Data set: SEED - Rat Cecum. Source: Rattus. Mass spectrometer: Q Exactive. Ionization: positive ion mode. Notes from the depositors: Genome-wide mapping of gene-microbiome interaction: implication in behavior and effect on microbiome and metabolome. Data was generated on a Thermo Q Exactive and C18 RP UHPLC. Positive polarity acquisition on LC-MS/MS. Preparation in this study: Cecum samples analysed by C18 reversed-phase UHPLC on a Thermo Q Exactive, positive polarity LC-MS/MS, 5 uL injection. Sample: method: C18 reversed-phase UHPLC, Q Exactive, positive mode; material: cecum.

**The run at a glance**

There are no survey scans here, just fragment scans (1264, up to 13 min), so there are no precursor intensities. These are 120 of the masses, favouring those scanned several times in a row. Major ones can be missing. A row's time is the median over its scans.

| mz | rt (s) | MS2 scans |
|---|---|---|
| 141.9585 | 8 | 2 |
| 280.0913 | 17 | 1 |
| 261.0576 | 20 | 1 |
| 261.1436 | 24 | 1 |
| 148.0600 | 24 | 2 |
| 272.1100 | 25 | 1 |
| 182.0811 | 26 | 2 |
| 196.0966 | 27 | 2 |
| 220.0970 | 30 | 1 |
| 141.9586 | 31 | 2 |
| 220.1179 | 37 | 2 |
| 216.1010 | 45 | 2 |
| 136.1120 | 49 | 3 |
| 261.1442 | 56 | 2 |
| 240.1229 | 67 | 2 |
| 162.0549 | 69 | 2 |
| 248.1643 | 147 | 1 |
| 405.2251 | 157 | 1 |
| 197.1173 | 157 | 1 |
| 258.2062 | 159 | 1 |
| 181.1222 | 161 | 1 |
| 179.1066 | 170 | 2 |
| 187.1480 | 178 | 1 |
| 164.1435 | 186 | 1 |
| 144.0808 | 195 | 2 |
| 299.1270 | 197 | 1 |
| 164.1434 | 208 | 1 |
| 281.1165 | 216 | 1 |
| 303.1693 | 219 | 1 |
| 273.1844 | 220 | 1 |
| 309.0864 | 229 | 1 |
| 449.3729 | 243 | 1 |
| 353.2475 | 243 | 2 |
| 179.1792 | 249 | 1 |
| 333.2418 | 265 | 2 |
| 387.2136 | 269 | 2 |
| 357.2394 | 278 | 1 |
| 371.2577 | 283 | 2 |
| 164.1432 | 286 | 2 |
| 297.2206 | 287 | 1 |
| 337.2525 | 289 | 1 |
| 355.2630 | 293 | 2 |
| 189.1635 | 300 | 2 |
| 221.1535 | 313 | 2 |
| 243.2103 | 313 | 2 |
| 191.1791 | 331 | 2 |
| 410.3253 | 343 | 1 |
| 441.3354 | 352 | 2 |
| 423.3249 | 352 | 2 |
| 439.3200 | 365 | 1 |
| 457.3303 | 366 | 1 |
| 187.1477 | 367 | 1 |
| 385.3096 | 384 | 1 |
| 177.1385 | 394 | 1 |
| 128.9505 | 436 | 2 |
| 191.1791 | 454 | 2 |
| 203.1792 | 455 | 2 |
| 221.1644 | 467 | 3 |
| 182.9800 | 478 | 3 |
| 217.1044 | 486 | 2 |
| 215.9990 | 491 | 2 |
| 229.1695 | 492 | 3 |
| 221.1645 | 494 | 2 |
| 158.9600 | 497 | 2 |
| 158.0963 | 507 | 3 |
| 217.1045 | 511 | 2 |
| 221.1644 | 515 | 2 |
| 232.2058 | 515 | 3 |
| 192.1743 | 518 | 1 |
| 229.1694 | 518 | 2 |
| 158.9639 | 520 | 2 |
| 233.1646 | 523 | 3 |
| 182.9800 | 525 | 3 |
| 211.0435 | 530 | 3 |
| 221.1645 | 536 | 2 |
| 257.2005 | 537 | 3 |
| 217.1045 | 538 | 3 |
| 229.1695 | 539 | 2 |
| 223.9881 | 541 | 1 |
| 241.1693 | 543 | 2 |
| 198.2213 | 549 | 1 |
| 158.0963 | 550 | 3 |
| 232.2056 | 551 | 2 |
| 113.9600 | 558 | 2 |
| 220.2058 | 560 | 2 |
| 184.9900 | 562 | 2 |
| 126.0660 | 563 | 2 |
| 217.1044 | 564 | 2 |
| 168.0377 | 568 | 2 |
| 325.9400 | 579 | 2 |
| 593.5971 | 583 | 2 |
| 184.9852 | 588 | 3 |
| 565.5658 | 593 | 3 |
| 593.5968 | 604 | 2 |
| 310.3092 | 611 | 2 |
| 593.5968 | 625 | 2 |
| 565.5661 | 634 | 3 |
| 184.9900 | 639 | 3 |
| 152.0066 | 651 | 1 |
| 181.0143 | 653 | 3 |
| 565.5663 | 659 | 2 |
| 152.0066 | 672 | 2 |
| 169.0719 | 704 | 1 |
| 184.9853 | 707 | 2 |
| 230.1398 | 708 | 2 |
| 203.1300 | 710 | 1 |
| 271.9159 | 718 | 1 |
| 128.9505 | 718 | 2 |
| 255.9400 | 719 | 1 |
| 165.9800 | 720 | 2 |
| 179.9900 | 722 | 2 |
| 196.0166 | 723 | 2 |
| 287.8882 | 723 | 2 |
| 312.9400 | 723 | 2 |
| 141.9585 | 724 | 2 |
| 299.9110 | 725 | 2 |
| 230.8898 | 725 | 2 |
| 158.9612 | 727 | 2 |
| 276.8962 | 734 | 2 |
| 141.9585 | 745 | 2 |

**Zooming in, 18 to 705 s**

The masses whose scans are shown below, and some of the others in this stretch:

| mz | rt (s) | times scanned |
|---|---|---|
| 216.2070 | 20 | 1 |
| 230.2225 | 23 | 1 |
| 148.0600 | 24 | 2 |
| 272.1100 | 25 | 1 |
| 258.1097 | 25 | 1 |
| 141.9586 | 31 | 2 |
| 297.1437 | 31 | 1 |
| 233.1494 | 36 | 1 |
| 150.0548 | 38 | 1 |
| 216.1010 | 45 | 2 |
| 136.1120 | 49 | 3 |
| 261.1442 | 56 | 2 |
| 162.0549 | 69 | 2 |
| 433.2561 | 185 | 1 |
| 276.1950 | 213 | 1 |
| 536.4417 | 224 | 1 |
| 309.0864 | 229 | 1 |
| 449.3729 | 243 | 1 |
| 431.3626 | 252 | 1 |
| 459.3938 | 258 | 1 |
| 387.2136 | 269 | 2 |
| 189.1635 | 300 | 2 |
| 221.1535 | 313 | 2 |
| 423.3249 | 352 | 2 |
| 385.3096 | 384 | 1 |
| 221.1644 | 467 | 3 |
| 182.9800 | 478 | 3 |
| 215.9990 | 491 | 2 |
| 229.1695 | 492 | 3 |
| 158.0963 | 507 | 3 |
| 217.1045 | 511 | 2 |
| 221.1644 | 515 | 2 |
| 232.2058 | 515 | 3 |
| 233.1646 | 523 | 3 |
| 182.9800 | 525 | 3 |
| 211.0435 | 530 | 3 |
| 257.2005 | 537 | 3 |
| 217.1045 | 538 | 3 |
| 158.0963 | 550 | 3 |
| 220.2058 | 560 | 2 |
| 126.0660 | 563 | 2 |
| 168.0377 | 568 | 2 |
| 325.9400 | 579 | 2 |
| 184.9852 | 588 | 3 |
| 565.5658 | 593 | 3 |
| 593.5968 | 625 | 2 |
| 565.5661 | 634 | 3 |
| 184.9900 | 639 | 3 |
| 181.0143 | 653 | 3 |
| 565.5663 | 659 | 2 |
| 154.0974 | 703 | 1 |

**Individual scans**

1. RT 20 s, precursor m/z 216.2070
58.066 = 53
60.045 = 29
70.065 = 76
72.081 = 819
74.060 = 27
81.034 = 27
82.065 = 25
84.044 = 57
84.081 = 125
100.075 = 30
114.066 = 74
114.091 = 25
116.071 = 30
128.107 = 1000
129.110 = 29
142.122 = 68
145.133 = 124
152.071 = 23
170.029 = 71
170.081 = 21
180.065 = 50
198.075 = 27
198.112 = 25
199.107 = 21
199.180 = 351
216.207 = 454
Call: C11H26N3O+; most likely C11H25N3O as [M+H]+. No structure assigned. (p = 0.98). Class: Carboximidic acids and derivatives.
Fragment ions: 58.066 C3H8N+; 70.065 C4H8N+; 72.081 C4H10N+; 84.044 C4H6NO+; 84.081 C5H10N+; 128.107 C7H14NO+ (loss of C4H12N2); 142.122 C8H16NO+ (loss of C3H10N2); 145.133 C7H17N2O+ (loss of C4H9N); 199.180 C11H23N2O+ (loss of NH3); 216.207 C11H26N3O+ (precursor)
Candidates for C11H25N3O [M+H]+, with the chance of each: CCCC(=O)NCCCNCCCCN (in silico) (0.11); N-[3-(4-aminobutylamino)propyl]-2-methylpropanamide, CC(C)C(=O)NCCCNCCCCN (in silico) (0.04); none of these (0.85)

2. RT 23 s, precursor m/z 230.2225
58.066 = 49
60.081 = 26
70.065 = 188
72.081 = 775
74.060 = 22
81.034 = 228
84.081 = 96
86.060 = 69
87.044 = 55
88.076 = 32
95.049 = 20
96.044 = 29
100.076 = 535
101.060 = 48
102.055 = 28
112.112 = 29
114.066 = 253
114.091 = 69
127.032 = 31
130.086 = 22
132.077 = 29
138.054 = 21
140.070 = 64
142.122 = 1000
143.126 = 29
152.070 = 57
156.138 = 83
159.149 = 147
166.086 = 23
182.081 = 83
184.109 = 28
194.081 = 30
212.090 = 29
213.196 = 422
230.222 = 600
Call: C12H28N3O+; most likely C12H27N3O as [M+H]+. No structure assigned. (p = 0.95). Class: Carboximidic acids and derivatives.
Fragment ions: 58.066 C3H8N+; 70.065 C4H8N+; 72.081 C4H10N+; 81.034 C5H5O+; 84.081 C5H10N+; 86.060 C4H8NO+; 100.076 C5H10NO+; 114.091 C6H12NO+; 142.122 C8H16NO+ (loss of C4H12N2); 156.138 C9H18NO+ (loss of C3H10N2); 159.149 C8H19N2O+ (loss of C4H9N); 213.196 C12H25N2O+ (loss of NH3); 230.222 C12H28N3O+ (precursor)
Candidates for C12H27N3O [M+H]+, with the chance of each: CCCCC(=O)NCCCNCCCCN (in silico) (0.11); CC(C)CC(=O)NCCCNCCCCN (in silico) (0.05); none of these (0.84)

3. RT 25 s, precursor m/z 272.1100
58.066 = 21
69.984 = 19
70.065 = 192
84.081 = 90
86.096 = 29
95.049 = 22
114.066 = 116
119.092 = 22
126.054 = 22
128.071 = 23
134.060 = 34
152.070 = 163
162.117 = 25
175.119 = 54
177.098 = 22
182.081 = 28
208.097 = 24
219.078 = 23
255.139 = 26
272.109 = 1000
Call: Composition C10H19NNaO6+; not identified further. This ion alone may not settle the call. (p = 0.91).
Fragment ions: 58.066 C3H8N+; 70.065 C4H8N+; 84.081 C5H10N+; 86.096 C5H12N+; 95.049 C6H7O+; 126.054 C6H8NO2+; 128.071 C6H10NO2+; 134.060 C8H8NO+; 152.070 C8H10NO2+; 182.081 C9H12NO3+; 272.109 C10H19NNaO6+ (precursor)

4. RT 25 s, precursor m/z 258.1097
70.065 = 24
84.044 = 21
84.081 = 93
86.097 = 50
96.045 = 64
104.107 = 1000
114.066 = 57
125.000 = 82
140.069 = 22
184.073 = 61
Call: Level 3: C8H20NO6P | [M+H]+ | Glycero-3-phosphocholine or isomer | C[N+](C)(C)CCOP(=O)([O-])OCC(O)CO. Class: Glycerophospholipids.
Fragment ions: 86.097 C5H12N+; 104.107 C5H14NO+; 125.000 C2H6O4P+; 184.073 C5H15NO4P+ (loss of C3H6O2)

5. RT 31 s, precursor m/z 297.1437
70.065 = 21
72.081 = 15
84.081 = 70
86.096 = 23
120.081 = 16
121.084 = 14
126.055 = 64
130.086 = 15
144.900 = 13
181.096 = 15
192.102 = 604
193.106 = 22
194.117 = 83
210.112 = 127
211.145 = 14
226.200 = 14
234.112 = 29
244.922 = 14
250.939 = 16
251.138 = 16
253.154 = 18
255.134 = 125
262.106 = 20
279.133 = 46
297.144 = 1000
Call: C14H21N2O5+; most likely C14H20N2O5 as [M+H]+. No structure assigned. (p = 0.86).
Fragment ions: 84.081 C5H10N+; 126.055 C6H8NO2+; 192.102 C11H14NO2+; 194.117 C11H16NO2+; 210.112 C11H16NO3+ (loss of C3H5NO2); 234.112 C13H16NO3+ (loss of CH5NO2); 255.134 C12H19N2O4+ (loss of C2H2O); 279.133 C14H19N2O4+ (loss of H2O); 297.144 C14H21N2O5+ (precursor)
Candidates for C14H20N2O5 [M+H]+, with the chance of each: CC(=O)NC(CCCCn1cc(O)c(=O)cc1C)C(=O)O (in silico) (0.10); CC(=O)NC(CCCCn1ccc(=O)c(O)c1C)C(=O)O (in silico) (0.05); CC(=O)NC(CCCCNCC(=O)c1ccco1)C(=O)O (in silico) (0.03); none of these (0.82)

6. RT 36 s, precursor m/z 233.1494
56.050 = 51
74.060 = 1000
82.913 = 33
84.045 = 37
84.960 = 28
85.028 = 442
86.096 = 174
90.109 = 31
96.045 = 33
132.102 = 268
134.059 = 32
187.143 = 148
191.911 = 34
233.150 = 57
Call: C10H21N2O4+; most likely C10H20N2O4 as [M+H]+. No structure assigned. (p = 0.97). Class: Carboxylic acids and derivatives.
Fragment ions: 56.050 C3H6N+; 74.060 C3H8NO+; 85.028 C4H5O2+; 86.096 C5H12N+; 132.102 C6H14NO2+; 187.143 C9H19N2O2+ (loss of CH2O2); 233.150 C10H21N2O4+ (precursor)

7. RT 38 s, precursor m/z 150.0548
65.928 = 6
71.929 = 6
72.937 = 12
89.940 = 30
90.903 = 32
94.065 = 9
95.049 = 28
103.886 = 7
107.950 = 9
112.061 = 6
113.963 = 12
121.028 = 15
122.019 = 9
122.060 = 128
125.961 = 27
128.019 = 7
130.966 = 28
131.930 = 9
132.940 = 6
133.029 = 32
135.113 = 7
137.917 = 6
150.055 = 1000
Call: Composition C8H8NO2+; not identified further. (p = 1.00).
Fragment ions: 94.065 C6H8N+ (loss of C2O2); 95.049 C6H7O+ (loss of C2HNO); 121.028 C7H5O2+ (loss of CH3N); 122.060 C7H8NO+ (loss of CO); 133.029 C8H5O2+ (loss of NH3); 150.055 C8H8NO2+ (precursor)

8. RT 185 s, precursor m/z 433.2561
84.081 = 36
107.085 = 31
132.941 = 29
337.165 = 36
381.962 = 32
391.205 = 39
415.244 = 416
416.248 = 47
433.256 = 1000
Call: Composition C23H38NaO6+; not identified further. (p = 0.94).
Fragment ions: 107.085 C8H11+; 415.244 C23H36NaO5+ (loss of H2O); 433.256 C23H38NaO6+ (precursor)
Candidates for C23H38O6 [M+Na]+, with the chance of each: ornoprostil, CCCCC(C)CC(O)C=CC1C(O)CC(=O)C1CC(=O)CCCCC(=O)OC (0.45); CCCCCC(O)C=CC1C(O)CC(=O)C1CC=CCCCCOC(=O)COC (0.04); none of these (0.51)

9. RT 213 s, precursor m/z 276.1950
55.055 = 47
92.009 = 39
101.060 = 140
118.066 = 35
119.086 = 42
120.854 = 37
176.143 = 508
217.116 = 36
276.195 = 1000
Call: Composition C17H26NO2+; not identified further. (p = 0.99).
Fragment ions: 55.055 C4H7+; 101.060 C5H9O2+; 118.066 C8H8N+; 119.086 C9H11+; 176.143 C12H18N+; 276.195 C17H26NO2+ (precursor)

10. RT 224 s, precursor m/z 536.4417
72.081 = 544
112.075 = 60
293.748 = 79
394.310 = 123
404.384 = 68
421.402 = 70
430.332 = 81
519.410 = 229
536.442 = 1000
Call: C31H58N3O4+; most likely C31H57N3O4 as [M+H]+. No structure assigned. (p = 0.90). Class: Steroids and steroid derivatives.
Fragment ions: 72.081 C4H10N+; 112.075 C6H10NO+; 404.384 C22H50N3O3+; 536.442 C31H58N3O4+ (precursor)
Candidates for C31H57N3O4 [M+H]+, with the chance of each: CC(CCC(=O)NCCCNCCCCN)C1CCC2C3C(O)C(O)C4CC(O)CCC4(C)C3CCC12C (in silico) (0.10); CC(CCC(=O)NCCCNCCCCN)C1C(O)CC2C3C(O)CC4CC(O)CCC4(C)C3CCC21C (in silico) (0.05); none of these (0.85)

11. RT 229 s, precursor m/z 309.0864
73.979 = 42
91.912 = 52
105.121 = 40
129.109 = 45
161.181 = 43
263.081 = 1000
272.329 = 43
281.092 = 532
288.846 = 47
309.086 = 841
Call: C17H13N2O4+; most likely C17H12N2O4 as [M+H]+. No structure assigned. (p = 0.96).
Fragment ions: 263.081 C16H11N2O2+ (loss of CH2O2); 281.092 C16H13N2O3+ (loss of CO); 309.086 C17H13N2O4+ (precursor)
Candidates for C17H12N2O4 [M+H]+, with the chance of each: Flazin, O=C(O)c1cc2c([nH]c3ccccc32)c(-c2ccc(CO)o2)n1 (0.46); none of these (0.54)

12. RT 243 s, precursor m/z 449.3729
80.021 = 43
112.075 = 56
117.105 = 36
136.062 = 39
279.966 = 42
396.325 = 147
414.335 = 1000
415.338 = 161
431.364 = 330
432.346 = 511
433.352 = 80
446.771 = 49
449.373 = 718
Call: C27H49N2O3+; most likely C27H48N2O3 as [M+H]+. No structure assigned. (p = 0.97).
Fragment ions: 112.075 C6H10NO+; 396.325 C27H42NO+ (loss of 2 H2O + NH3); 414.335 C27H44NO2+ (loss of H2O + NH3); 431.364 C27H47N2O2+ (loss of H2O); 432.346 C27H46NO3+ (loss of NH3); 449.373 C27H49N2O3+ (precursor)
Candidates for C27H48N2O3 [M+H]+, with the chance of each: CC(CCC(=O)NCCCN)C1CCC2C3CC(O)C4CC(O)CCC4(C)C3CCC12C (in silico) (0.11); CC(CCC(=O)NCCCN)C1CCC2C3CCC4CC(O)CCC4(C)C3CC(O)C12C (in silico) (0.09); none of these (0.80)

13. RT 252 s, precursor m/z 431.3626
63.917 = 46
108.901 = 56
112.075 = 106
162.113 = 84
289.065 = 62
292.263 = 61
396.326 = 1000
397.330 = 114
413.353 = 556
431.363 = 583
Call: C27H47N2O2+; most likely C27H46N2O2 as [M+H]+. No structure assigned. (p = 0.76).
Fragment ions: 112.075 C6H10NO+; 292.263 C19H34NO+; 396.326 C27H42NO+ (loss of H2O + NH3); 413.353 C27H45N2O+ (loss of H2O); 431.363 C27H47N2O2+ (precursor)

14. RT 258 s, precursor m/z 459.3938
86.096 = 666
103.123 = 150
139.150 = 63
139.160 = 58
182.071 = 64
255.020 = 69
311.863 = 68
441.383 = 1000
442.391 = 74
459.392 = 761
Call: Composition C29H51N2O2+; not identified further. (p = 1.00). Class: Steroids and steroid derivatives.
Fragment ions: 86.096 C5H12N+; 103.123 C5H15N2+; 441.383 C29H49N2O+ (loss of H2O); 459.392 C29H51N2O2+ (precursor)

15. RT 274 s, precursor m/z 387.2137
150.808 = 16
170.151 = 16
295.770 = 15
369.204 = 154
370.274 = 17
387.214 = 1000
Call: Composition C21H32NaO5+; not identified further. (p = 0.96).
Fragment ions: 369.204 C21H30NaO4+ (loss of H2O); 387.214 C21H32NaO5+ (precursor)

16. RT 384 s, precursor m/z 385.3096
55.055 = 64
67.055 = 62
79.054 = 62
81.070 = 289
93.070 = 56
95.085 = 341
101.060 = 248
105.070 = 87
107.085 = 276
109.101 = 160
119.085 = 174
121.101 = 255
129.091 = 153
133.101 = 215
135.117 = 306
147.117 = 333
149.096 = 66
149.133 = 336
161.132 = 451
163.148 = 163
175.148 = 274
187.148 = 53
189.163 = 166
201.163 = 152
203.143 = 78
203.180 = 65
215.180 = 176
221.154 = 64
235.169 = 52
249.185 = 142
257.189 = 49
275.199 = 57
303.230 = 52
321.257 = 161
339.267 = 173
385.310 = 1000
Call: Composition C26H41O2+; not identified further. (p = 1.00). Class: Steroids and steroid derivatives.
Fragment ions: 55.055 C4H7+; 67.055 C5H7+; 79.054 C6H7+; 81.070 C6H9+; 93.070 C7H9+; 95.085 C7H11+; 101.060 C5H9O2+; 105.070 C8H9+; 107.085 C8H11+; 109.101 C8H13+; 119.085 C9H11+; 121.101 C9H13+; 129.091 C7H13O2+; 133.101 C10H13+; 135.117 C10H15+; 147.117 C11H15+; 149.096 C10H13O+; 149.133 C11H17+; 161.132 C12H17+; 163.148 C12H19+; 175.148 C13H19+; 187.148 C14H19+; 189.163 C14H21+; 201.163 C15H21+; 203.143 C14H19O+; 203.180 C15H23+; 215.180 C16H23+; 221.154 C14H21O2+; 235.169 C15H23O2+; 249.185 C16H25O2+; 275.199 C18H27O2+; 321.257 C24H33+; 339.267 C24H35O+ (loss of C2H6O); 385.310 C26H41O2+ (precursor)

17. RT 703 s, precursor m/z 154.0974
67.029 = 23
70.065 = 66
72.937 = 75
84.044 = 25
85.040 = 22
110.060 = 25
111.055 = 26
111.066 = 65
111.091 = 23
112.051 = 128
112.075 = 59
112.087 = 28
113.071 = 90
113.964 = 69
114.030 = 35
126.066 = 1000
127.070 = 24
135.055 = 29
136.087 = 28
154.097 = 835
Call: Composition C7H12N3O+; not identified further. (p = 1.00).
Fragment ions: 70.065 C4H8N+ (loss of C3H4N2O); 112.051 C4H6N3O+ (loss of C3H6); 112.075 C6H10NO+ (loss of CH2N2); 113.071 C5H9N2O+ (loss of C2H3N); 126.066 C5H8N3O+ (loss of C2H4); 154.097 C7H12N3O+ (precursor)

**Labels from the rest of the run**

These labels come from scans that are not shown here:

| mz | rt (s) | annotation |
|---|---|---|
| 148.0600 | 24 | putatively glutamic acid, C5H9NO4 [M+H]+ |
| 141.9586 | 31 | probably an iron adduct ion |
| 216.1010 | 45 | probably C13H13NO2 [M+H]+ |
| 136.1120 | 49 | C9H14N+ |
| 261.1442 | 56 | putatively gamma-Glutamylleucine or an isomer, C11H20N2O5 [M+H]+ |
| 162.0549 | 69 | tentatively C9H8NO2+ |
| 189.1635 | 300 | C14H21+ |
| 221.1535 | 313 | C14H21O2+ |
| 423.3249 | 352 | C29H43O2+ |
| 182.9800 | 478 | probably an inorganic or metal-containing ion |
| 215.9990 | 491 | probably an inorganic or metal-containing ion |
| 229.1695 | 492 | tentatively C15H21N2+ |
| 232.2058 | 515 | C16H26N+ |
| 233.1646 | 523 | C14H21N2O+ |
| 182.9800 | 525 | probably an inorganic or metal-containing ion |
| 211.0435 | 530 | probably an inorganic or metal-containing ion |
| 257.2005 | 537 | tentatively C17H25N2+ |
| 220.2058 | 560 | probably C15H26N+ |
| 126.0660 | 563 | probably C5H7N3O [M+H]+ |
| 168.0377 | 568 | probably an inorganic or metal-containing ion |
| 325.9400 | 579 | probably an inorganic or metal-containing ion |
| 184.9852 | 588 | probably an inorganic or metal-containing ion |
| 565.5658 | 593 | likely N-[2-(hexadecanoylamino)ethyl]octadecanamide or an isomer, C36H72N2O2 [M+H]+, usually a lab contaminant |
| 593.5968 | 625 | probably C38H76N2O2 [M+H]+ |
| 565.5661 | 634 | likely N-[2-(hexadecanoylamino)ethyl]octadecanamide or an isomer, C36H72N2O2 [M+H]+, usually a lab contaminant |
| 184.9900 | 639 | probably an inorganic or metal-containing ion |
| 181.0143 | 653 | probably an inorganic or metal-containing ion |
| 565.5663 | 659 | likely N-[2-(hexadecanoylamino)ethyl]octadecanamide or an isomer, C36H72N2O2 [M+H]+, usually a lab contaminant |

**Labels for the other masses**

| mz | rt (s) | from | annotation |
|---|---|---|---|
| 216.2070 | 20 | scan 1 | probably C11H25N3O [M+H]+ |
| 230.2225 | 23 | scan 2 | probably C12H27N3O [M+H]+ |
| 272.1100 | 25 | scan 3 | probably C10H19NNaO6+ |
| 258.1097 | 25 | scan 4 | tentatively Glycero-3-phosphocholine or an isomer, C8H20NO6P [M+H]+ |
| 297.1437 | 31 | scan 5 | probably C14H20N2O5 [M+H]+ |
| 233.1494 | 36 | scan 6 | probably C10H20N2O4 [M+H]+ |
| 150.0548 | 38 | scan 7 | C8H8NO2+ |
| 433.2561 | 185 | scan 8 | C23H38NaO6+ |
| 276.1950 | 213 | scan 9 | C17H26NO2+ |
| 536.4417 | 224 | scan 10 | probably C31H57N3O4 [M+H]+ |
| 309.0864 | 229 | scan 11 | probably C17H12N2O4 [M+H]+ |
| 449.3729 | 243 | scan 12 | probably C27H48N2O3 [M+H]+ |
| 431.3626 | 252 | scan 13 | probably C27H46N2O2 [M+H]+ |
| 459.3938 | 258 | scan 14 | C29H51N2O2+ |
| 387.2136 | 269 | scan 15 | C21H32NaO5+ |
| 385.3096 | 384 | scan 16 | C26H41O2+ |
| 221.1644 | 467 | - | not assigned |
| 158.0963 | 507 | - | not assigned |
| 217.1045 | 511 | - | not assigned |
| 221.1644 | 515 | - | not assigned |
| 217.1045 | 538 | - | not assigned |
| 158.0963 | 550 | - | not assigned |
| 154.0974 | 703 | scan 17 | C7H12N3O+ |